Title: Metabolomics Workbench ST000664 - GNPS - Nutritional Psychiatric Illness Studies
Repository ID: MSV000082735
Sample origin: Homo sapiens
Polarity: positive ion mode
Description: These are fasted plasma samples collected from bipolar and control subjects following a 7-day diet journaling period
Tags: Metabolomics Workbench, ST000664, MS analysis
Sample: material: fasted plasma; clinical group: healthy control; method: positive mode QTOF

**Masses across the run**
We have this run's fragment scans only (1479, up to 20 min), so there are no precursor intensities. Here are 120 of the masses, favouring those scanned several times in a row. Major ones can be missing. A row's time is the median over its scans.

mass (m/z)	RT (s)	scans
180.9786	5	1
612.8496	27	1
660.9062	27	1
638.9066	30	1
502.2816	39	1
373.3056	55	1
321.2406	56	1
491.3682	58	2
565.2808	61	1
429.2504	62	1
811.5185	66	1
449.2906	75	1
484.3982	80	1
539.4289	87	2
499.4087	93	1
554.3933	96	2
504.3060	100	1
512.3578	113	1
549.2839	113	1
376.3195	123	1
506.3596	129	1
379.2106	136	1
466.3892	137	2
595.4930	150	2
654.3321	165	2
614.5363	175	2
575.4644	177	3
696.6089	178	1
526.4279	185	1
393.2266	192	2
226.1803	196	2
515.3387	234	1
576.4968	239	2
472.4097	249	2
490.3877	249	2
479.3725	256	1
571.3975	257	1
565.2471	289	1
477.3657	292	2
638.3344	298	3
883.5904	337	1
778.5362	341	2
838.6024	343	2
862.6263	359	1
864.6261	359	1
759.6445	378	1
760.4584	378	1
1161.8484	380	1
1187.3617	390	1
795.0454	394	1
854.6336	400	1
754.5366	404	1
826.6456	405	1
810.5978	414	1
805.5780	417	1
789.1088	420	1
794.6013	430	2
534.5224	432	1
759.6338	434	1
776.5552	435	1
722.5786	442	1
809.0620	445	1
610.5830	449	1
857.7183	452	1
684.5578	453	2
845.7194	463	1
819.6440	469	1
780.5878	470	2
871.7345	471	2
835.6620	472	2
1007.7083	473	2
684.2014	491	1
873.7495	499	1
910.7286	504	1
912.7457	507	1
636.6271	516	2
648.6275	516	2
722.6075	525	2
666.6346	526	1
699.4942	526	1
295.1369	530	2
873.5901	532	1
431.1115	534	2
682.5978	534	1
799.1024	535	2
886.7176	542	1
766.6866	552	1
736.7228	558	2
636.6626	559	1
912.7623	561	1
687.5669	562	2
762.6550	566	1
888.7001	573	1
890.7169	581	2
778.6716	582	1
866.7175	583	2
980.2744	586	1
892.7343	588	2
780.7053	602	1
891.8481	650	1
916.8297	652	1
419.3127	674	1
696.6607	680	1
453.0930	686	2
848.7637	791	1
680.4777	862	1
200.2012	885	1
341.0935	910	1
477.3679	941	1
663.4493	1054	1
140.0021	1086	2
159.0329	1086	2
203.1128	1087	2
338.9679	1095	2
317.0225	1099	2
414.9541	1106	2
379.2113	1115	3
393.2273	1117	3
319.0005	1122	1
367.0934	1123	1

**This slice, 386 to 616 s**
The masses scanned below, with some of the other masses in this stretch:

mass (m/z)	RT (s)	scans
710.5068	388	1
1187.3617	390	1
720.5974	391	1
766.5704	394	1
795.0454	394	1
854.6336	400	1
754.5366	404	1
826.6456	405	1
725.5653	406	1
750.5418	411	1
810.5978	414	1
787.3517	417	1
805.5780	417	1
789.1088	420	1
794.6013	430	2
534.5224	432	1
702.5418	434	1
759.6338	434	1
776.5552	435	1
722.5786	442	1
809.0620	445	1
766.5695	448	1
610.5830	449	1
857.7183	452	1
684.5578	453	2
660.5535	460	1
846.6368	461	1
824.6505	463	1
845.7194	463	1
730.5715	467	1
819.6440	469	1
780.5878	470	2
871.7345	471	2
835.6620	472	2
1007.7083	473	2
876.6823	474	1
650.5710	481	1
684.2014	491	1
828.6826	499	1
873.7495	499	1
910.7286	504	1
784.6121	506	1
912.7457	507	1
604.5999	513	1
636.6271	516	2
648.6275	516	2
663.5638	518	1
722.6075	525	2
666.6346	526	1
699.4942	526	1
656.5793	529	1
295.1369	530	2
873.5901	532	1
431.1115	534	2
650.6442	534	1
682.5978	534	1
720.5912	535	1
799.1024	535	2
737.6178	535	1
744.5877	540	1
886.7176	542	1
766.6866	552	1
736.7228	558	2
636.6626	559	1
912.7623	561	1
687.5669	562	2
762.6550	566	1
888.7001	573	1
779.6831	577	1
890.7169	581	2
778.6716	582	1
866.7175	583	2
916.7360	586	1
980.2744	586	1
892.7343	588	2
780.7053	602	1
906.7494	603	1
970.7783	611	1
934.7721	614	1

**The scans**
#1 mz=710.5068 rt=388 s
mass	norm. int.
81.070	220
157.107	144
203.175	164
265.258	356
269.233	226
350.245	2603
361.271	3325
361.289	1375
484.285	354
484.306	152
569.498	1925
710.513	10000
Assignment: The ion is C40H73NO7P+. Estimated probability 0.99. Class: Glycerophospholipids.
Fragment ions: 81.070 C6H9+ | 350.245 C17H37NO4P+ | 484.285 C25H43NO6P+ | 569.498 C38H65O3+ | 710.513 precursor

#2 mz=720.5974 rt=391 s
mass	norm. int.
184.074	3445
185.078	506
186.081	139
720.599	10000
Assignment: Formula candidates: C39H83N3O6P+, score 0.14.

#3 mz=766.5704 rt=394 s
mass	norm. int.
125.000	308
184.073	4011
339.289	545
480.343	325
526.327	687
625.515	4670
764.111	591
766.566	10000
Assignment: [M+H]+ of PC O-36:5, C44H80NO7P (rule-based lipid annotation). Only the total of carbons and double bonds is known.
Fragment ions: 125.000 C2H6O4P+ | 184.073 C5H15NO4P+ | 339.289 C21H39O3+ | 480.343 C24H51NO6P+ | 526.327 C28H49NO6P+

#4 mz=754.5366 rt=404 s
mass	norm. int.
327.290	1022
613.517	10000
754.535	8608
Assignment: The ion is C42H77NO8P+. Estimated probability 1.00. Class: Glycerophospholipids.
Fragment ions: 327.290 C20H39O3+ | 613.517 C40H69O4+ | 754.535 precursor

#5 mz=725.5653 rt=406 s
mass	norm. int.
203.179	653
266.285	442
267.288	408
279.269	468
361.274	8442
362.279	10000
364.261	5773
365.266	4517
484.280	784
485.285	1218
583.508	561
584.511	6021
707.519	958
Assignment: Formula candidates: C41H77N2O8+, score 0.09.

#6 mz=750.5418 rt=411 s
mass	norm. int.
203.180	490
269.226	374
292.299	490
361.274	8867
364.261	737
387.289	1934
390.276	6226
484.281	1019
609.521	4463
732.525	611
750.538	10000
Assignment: C43H76NO7P, [M+H]+: PE O-38:6 or an isomer (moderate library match). Sum composition; the individual chains are not resolved. (ether phosphatidylethanolamine).
Fragment ions: 203.180 C15H23+ | 269.226 C20H29+ | 292.299 C20H38N+ | 361.274 C23H37O3+ | 364.261 C18H39NO4P+ | 387.289 C25H39O3+ | 390.276 C20H41NO4P+ | 484.281 C25H43NO6P+ | 750.538 precursor

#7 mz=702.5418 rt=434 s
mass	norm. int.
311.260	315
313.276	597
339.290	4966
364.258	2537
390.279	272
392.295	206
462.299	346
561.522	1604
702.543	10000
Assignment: The ion is C39H77NO7P+. Estimated probability 1.00. Class: Glycerophospholipids.
Fragment ions: 311.260 C19H35O3+ | 313.276 C19H37O3+ | 339.290 C21H39O3+ | 390.279 C20H41NO4P+ | 392.295 C20H43NO4P+ | 462.299 C23H45NO6P+ | 561.522 C37H69O3+ | 702.543 precursor

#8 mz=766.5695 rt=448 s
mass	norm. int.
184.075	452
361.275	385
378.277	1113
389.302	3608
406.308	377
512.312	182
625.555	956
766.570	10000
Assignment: The ion is C44H81NO7P+.

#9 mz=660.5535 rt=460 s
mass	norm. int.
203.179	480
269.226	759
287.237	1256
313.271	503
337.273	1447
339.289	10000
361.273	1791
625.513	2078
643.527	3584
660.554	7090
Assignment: Likely formula C41H70O5 ([M+NH4]+, ion C41H74NO5+). Estimated probability 1.00. Class: Glycerolipids.
Fragment ions: 203.179 C15H23+ | 269.226 C20H29+ | 287.237 C20H31O+ | 337.273 C21H37O3+ | 339.289 C21H39O3+ | 361.273 C23H37O3+ | 643.527 C41H71O5+ (NH3 lost) | 660.554 precursor

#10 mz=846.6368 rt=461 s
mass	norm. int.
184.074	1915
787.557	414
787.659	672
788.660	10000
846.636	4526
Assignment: Ion formula probably C48H90NNaO7P+. This ion alone may not settle the call. Some main peaks are unassigned, so the spectrum may be mixed.

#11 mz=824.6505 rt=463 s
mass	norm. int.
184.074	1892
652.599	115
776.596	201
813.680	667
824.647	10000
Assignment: Level 3: PC O-40:4 | C48H90NO7P | [M+H]+. Sum composition; the individual chains are not resolved.
Fragment ions: 184.074 C5H15NO4P+ | 776.596 C46H83NO6P+ | 824.647 precursor

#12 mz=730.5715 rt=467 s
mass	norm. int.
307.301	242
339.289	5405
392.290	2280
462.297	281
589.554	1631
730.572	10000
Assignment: The ion is C41H81NO7P+. Estimated probability 1.00. Class: Glycerophospholipids.
Fragment ions: 307.301 C21H39O+ | 339.289 C21H39O3+ | 392.290 C24H40O4+• | 462.297 C23H45NO6P+ | 589.554 C39H73O3+ | 730.572 precursor

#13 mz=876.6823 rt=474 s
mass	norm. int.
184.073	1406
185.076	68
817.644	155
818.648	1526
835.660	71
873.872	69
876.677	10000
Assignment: [M+H]+ of PC O-44:6, C52H94NO7P (rule-based lipid annotation). Only the total of carbons and double bonds is known.
Fragment ions: 184.073 C5H15NO4P+ | 817.644 C50H90O6P+ (C2H5NO lost) | 818.648 C49H89NO6P+ (C3H6O lost) | 835.660 C50H92O7P+ (C2H3N lost) | 876.677 precursor

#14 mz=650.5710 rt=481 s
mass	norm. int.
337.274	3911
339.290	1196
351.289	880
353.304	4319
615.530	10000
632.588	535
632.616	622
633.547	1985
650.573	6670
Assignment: [M+NH4]+ of DG 18:2_19:1, C40H72O5 (rule-based lipid annotation).
Fragment ions: 337.274 C21H37O3+ | 339.290 C21H39O3+ | 351.289 C22H39O3+ | 353.304 C22H41O3+ | 633.547 C40H73O5+ (NH3 lost) | 650.573 precursor

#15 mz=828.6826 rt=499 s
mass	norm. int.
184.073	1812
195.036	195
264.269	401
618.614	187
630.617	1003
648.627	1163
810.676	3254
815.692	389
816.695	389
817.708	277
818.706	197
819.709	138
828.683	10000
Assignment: ether phosphatidylcholine; PC O-40:2; C48H94NO7P; [M+H]+. Only the total of carbons and double bonds is known.
Fragment ions: 184.073 C5H15NO4P+ | 264.269 C18H34N+ | 630.617 C42H80NO2+ | 810.676 C48H93NO6P+ (H2O lost) | 828.683 precursor

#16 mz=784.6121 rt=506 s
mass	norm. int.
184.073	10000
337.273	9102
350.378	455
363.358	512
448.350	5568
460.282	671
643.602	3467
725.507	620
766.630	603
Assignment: Likely formula C45H86NO7P ([M+H]+, ion C45H87NO7P+). Estimated probability 0.97. Class: Glycerophospholipids.
Fragment ions: 184.073 C5H15NO4P+ | 337.273 C21H37O3+ | 350.378 C24H48N+ | 460.282 C23H43NO6P+ | 643.602 C43H79O3+

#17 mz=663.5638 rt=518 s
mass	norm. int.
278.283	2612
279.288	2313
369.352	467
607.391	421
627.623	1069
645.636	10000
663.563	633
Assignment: Ion formula probably C45H75O3+. A better scan would help confirm this. Some main peaks are unassigned, so the spectrum may be mixed.

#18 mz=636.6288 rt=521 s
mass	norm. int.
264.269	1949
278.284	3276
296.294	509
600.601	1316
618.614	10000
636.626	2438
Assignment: The ion is C41H82NO3+.

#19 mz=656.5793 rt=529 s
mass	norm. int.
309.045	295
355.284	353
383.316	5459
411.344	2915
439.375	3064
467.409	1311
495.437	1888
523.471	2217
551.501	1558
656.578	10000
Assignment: Level 3: TG 36:0 | C39H74O6 | [M+NH4]+. Sum composition; the individual chains are not resolved.
Fragment ions: 355.284 C21H39O4+ | 383.316 C23H43O4+ | 467.409 C29H55O4+ | 523.471 C33H63O4+ | 551.501 C35H67O4+ | 656.578 precursor

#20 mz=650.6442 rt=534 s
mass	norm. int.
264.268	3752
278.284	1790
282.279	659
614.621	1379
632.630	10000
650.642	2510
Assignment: Level 3: Cer 42:1;O2 | C42H83NO3 | [M+H]+. Sum composition; the individual chains are not resolved.
Fragment ions: 264.268 C18H34N+ | 278.284 C19H36N+ | 282.279 C18H36NO+ | 614.621 C42H80NO+ (2 H2O lost) | 650.642 precursor

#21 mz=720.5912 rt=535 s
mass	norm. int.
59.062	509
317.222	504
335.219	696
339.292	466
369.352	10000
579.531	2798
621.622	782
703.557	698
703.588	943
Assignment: Ion formula probably C47H78NO4+. This ion alone may not settle the call. Estimated probability 0.62.
Fragment ions: 339.292 C21H39O3+ | 369.352 C27H45+

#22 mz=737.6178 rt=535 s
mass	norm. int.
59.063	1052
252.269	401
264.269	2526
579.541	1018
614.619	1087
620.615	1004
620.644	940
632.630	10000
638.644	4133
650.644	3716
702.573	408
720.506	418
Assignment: The ion is C47H81N2O4+. This ion alone may not settle the call. Estimated probability 0.93.
Fragment ions: 252.269 C17H34N+ | 264.269 C18H34N+ | 579.541 C40H69NO+• | 620.615 C44H78N+ | 632.630 C46H80+•

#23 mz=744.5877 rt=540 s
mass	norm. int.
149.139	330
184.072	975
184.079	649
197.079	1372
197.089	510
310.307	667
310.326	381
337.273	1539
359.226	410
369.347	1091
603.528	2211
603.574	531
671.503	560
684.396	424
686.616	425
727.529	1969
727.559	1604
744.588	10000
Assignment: Ion formula probably C42H83NO7P+.

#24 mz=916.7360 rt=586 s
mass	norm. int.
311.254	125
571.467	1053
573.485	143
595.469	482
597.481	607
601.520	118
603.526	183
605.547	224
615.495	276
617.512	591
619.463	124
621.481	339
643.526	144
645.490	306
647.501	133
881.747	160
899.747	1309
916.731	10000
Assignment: Formula only (level 4): ion C59H98NO6+; adduct uncertain.
Fragment ions: 573.485 C37H65O4+ | 595.469 C39H63O4+ | 601.520 C39H69O4+ | 603.526 C38H69NO4+• | 605.547 C39H73O4+ | 615.495 C39H67O5+ | 617.512 C39H69O5+ | 621.481 C40H63NO4+• | 643.526 C41H71O5+ | 645.490 C43H65O4+ | 647.501 C43H67O4+ | 916.731 precursor

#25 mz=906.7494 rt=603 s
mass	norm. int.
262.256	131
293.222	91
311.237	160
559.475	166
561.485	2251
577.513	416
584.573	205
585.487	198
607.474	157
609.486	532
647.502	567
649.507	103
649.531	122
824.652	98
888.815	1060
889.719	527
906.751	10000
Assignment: The ion is C58H100NO6+. Estimated probability 1.00. Class: Glycerolipids.
Fragment ions: 311.237 C22H31O+ | 559.475 C36H63O4+ | 561.485 C36H65O4+ | 585.487 C38H65O4+ | 607.474 C40H63O4+ | 609.486 C40H65O4+ | 647.502 C43H67O4+ | 906.751 precursor

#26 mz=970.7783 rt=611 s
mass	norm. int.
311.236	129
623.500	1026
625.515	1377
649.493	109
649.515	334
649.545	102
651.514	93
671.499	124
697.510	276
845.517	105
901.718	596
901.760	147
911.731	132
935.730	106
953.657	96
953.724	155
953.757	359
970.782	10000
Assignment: The ion is C61H105NNaO6+. This ion alone may not settle the call. Estimated probability 0.93.
Fragment ions: 623.500 C39H68NaO4+ | 625.515 C39H70NaO4+ | 649.515 C41H70NaO4+ | 651.514 C44H68NaO2+ | 671.499 C43H68NaO4+ | 901.718 C56H96NNaO6+• | 953.757 C61H102NaO6+ (NH3 lost) | 970.782 precursor

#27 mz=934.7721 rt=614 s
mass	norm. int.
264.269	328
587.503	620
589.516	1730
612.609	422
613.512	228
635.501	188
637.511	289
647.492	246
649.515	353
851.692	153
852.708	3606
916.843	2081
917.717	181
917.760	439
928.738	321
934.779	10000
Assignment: Ion formula probably C60H102NO6+. What was isolated is the M+2 isotope of that ion. Estimated probability 0.67.

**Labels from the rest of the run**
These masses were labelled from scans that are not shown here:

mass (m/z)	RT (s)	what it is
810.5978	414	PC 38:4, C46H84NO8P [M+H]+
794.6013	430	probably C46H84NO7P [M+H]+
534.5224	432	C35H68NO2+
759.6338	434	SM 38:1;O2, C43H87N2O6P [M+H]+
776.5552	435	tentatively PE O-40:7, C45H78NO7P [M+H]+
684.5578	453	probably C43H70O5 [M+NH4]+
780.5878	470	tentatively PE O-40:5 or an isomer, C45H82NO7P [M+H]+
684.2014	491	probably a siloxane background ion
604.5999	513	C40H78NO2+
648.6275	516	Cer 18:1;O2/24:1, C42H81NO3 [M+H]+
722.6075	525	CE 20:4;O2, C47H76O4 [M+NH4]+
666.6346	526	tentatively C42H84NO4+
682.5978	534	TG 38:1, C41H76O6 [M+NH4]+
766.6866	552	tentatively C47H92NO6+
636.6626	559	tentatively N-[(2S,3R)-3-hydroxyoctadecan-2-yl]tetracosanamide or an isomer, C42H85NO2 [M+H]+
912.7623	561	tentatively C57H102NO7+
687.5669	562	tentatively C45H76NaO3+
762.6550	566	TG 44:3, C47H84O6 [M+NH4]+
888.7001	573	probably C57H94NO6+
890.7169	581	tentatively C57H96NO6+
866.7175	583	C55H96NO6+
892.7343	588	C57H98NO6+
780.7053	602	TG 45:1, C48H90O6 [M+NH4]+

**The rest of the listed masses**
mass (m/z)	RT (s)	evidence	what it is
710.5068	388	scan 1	C40H73NO7P+
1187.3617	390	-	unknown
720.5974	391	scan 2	unknown
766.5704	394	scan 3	PC O-36:5, C44H80NO7P [M+H]+
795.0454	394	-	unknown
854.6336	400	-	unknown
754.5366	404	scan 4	C42H77NO8P+
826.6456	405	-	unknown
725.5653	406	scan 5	unknown
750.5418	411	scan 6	tentatively PE O-38:6 or an isomer, C43H76NO7P [M+H]+
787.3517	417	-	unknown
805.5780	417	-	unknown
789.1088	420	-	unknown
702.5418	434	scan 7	C39H77NO7P+
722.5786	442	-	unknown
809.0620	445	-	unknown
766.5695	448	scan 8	probably C44H81NO7P+
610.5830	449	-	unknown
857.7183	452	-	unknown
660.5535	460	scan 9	probably C41H70O5 [M+NH4]+
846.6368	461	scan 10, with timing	probably [M+Na]+ of the molecule that gives 824.6505 (PC O-40:4)
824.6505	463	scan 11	PC O-40:4, C48H90NO7P [M+H]+
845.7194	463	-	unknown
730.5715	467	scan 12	C41H81NO7P+
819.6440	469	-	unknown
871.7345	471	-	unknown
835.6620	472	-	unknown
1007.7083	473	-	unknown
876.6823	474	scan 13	PC O-44:6, C52H94NO7P [M+H]+
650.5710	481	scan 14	DG 18:2_19:1, C40H72O5 [M+NH4]+
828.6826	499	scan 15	PC O-40:2, C48H94NO7P [M+H]+
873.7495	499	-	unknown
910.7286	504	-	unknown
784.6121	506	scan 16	probably C45H86NO7P [M+H]+
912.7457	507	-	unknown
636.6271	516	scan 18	probably C41H82NO3+
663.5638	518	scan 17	tentatively C45H75O3+ (the spectrum may be mixed)
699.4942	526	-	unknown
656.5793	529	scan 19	TG 36:0, C39H74O6 [M+NH4]+
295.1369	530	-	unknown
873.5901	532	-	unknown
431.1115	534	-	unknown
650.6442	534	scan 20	Cer 42:1;O2, C42H83NO3 [M+H]+
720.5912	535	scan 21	tentatively C47H78NO4+
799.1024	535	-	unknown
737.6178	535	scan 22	probably C47H81N2O4+
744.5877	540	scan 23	tentatively C42H83NO7P+
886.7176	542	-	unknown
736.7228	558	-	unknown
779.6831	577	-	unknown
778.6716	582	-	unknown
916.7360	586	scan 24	C59H98NO6+
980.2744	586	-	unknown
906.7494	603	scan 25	C58H100NO6+
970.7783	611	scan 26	probably C61H105NNaO6+
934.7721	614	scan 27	perhaps an isotope peak of C60H102NO6+

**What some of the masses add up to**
- At 463 s, 2 masses probably come from one molecule, PC O-40:4 (C48H90NO7P): 824.6505 [M+H]+ and 846.6368 [M+Na]+.